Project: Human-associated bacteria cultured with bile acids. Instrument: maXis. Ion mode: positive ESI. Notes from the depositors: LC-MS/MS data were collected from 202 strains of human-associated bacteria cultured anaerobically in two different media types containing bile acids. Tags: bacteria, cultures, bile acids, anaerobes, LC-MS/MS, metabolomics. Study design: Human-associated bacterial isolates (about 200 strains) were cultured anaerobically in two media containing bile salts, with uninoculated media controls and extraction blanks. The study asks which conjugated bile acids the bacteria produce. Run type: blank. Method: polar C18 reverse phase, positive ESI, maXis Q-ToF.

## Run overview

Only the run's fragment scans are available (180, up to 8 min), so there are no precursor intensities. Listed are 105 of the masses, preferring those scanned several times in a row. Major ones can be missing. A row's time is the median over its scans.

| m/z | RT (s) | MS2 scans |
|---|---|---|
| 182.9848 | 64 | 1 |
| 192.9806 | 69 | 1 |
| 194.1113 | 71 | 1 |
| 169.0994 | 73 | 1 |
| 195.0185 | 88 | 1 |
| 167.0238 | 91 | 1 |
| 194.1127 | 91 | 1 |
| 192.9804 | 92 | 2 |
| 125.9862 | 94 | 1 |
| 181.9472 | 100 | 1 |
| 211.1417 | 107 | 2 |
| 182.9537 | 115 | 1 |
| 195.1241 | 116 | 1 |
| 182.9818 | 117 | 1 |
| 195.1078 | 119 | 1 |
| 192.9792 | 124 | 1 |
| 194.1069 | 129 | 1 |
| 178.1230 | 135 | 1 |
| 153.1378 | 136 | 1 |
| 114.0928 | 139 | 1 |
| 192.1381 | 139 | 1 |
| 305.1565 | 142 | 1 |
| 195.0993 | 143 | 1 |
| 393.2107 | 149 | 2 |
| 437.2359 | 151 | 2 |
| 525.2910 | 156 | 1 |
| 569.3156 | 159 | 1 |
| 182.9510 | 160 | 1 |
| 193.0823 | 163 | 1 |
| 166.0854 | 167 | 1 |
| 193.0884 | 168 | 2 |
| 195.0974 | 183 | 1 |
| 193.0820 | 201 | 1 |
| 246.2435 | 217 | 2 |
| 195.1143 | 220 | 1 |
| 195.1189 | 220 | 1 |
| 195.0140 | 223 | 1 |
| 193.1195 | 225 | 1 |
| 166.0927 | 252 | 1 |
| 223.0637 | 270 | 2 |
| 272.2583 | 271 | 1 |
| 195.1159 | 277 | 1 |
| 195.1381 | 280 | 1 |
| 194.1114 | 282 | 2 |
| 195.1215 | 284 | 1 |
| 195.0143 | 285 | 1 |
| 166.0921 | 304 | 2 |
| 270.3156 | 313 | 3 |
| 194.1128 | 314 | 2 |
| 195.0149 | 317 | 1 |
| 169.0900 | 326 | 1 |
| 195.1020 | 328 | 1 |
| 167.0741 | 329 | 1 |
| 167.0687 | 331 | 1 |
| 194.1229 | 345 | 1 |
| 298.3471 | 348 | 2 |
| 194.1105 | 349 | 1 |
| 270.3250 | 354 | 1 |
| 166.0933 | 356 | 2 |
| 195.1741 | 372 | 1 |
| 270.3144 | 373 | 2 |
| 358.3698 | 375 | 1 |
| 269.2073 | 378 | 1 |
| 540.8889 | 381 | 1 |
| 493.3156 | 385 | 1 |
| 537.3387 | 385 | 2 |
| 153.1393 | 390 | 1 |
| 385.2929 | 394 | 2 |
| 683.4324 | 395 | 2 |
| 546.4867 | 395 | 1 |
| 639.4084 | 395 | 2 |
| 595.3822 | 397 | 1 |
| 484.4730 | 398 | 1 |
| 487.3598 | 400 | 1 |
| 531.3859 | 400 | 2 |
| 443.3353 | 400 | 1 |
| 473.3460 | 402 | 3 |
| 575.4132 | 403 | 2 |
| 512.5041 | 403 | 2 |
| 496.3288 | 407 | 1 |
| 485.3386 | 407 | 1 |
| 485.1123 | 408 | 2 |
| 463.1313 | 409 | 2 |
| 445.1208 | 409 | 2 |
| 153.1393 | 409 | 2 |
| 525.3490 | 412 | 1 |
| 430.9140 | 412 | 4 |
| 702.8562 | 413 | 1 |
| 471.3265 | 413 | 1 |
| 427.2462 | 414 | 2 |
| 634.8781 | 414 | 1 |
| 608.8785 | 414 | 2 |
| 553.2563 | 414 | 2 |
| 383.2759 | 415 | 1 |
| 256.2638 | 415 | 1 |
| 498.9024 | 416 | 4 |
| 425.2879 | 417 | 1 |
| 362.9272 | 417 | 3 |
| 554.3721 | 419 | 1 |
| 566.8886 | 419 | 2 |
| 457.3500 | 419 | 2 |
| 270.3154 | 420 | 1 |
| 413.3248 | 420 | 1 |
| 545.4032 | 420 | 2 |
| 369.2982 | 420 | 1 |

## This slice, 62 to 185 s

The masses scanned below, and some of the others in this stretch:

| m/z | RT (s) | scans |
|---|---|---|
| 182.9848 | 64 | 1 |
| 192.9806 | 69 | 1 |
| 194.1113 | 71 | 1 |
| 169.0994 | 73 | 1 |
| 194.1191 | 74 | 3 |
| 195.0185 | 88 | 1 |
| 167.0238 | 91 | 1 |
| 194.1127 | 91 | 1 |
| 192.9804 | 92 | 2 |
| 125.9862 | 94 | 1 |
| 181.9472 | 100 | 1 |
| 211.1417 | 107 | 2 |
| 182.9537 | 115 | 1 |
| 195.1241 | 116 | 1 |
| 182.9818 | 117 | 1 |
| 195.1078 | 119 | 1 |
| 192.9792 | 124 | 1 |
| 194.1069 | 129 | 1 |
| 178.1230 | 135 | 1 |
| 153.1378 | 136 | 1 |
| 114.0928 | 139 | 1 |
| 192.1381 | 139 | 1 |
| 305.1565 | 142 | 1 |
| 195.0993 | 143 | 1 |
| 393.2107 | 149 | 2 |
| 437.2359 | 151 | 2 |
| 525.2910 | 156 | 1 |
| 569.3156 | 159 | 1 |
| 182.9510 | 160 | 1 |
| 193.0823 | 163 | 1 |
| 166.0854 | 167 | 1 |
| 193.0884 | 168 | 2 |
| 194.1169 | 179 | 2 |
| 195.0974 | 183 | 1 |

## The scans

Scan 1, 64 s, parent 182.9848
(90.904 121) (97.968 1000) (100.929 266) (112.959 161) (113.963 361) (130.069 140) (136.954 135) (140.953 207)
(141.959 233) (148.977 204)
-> Reads as inorganic or metal-containing ion. Estimated probability 0.65.

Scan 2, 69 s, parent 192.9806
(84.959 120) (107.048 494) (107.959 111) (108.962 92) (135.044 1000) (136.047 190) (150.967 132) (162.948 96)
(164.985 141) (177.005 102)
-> Reads as inorganic or metal-containing ion. Estimated probability 0.65.

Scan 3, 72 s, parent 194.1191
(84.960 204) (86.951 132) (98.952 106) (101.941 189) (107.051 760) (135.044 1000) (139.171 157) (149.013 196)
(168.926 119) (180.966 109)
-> Precursor loses C3H9N to 135.044.

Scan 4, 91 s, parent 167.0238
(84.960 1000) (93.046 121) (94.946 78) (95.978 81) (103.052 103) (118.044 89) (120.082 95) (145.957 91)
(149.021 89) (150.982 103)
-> Unknown.

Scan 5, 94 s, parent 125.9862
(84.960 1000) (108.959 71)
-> Reads as inorganic or metal-containing ion. Estimated probability 0.80.

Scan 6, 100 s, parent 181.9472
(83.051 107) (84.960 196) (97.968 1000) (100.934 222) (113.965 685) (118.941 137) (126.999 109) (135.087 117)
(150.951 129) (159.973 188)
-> Reads as inorganic or metal-containing ion. Estimated probability 0.65.

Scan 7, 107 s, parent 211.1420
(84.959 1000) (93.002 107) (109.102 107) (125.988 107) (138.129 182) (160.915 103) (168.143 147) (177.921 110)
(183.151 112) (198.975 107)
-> Unknown.

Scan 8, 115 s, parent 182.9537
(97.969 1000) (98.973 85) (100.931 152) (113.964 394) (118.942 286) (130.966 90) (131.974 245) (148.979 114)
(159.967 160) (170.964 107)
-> Reads as inorganic or metal-containing ion. Estimated probability 0.65.

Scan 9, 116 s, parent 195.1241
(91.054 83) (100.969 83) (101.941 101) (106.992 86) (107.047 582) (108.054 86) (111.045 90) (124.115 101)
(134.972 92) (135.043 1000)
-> No confident match or formula.

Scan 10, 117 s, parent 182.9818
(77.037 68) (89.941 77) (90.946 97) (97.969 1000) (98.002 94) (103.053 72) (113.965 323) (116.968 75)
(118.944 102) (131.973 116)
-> Reads as inorganic or metal-containing ion. Estimated probability 0.65.

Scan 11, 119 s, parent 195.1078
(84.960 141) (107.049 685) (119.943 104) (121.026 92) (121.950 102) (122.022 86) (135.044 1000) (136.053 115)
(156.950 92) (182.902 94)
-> No confident match or formula.

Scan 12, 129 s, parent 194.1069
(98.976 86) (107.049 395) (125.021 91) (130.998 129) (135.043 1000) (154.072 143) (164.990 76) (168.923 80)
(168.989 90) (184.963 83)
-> Not annotated.

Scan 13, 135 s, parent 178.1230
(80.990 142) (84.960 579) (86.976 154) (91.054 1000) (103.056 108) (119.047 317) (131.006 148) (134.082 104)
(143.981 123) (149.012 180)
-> Composition C11H16NO+; not identified further. Some main peaks are unassigned, so the spectrum may be mixed.

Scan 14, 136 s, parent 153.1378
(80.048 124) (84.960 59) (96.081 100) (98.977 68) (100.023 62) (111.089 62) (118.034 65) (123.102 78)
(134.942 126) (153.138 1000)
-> Composition C9H17N2+; not identified further. A better scan would help confirm this.

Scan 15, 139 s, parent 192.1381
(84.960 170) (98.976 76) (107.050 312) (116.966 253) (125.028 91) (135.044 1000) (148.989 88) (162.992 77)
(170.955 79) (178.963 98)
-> Composition C12H18NO+; not identified further. A better scan would help confirm this. Some main peaks are unassigned, so the spectrum may be mixed.

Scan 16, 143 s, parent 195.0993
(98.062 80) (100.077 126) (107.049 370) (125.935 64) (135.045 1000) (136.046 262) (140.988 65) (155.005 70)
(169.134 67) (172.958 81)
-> No confident match or formula.

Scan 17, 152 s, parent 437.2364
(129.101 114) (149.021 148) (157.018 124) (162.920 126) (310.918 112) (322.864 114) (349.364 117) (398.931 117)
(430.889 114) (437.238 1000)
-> Composition C19H34N4NaO6+; not identified further. Another ion of the same compound would help confirm this.

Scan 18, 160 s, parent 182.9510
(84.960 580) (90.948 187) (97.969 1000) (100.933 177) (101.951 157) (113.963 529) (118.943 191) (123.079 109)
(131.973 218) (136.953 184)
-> Reads as inorganic or metal-containing ion. Estimated probability 0.65.

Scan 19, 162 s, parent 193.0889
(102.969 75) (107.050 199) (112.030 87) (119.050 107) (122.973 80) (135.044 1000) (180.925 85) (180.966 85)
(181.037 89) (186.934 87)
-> Unknown.

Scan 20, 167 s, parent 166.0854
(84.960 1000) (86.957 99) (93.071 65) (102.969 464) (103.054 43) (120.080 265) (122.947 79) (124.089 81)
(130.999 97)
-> Composition C9H12NO2+; not identified further. Some main peaks are unassigned, so the spectrum may be mixed.

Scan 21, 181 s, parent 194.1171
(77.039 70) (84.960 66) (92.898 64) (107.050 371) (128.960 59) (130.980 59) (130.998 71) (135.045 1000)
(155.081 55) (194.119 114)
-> Composition C11H16NO2+; not identified further. A better scan would help confirm this. Estimated probability 0.98.
Annotated peaks:
77.039 C6H5+
107.050 C7H7O+ loss of C4H9NO
135.045 C8H7O2+ loss of C3H9N
194.119 C11H16NO2+ (precursor)
Structure candidates, most likely first:
13% (4-carboxyphenyl)methyl-trimethylazanium, C[N+](C)(C)Cc1ccc(C(=O)O)cc1 as [M]+
3% 2-phenyl-2-(trimethylazaniumyl)acetate, C[N+](C)(C)C(C(=O)[O-])c1ccccc1 as [M+H]+
3% C[N+](C)(C)CC(=O)c1ccc(O)cc1 as [M]+ (in silico)
81% something else

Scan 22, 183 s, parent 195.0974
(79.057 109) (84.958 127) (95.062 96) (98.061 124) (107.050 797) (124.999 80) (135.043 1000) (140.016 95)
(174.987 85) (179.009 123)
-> Not annotated.

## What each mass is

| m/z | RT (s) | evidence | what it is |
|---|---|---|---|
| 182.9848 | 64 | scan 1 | probably an inorganic or metal-containing ion |
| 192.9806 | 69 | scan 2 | probably an inorganic or metal-containing ion |
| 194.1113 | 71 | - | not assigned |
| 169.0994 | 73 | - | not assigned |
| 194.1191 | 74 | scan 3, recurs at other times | not assigned (perhaps background, or a peak's tail) |
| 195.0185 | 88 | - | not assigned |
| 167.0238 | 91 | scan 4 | not assigned |
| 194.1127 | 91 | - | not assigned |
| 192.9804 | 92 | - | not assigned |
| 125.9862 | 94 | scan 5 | probably an inorganic or metal-containing ion |
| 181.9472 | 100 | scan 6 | probably an inorganic or metal-containing ion |
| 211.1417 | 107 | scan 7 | not assigned |
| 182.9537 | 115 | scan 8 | probably an inorganic or metal-containing ion |
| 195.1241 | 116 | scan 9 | not assigned |
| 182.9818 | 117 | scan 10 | probably an inorganic or metal-containing ion |
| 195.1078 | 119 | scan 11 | not assigned |
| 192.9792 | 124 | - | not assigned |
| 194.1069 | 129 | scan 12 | not assigned |
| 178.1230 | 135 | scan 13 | probably C11H16NO+ (the spectrum may be mixed) |
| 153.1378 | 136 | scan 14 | probably C9H17N2+ |
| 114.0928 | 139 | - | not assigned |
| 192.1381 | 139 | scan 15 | probably C12H18NO+ (the spectrum may be mixed) |
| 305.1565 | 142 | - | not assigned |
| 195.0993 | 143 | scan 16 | not assigned |
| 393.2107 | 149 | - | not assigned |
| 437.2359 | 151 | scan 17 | probably C19H34N4NaO6+ |
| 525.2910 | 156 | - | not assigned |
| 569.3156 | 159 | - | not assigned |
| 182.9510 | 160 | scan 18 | probably an inorganic or metal-containing ion |
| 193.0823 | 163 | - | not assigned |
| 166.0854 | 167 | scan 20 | probably C9H12NO2+ (the spectrum may be mixed) |
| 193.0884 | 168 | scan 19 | not assigned |
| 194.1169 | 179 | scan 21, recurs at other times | probably C11H16NO2+ (perhaps background, or a peak's tail) |
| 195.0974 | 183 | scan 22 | not assigned |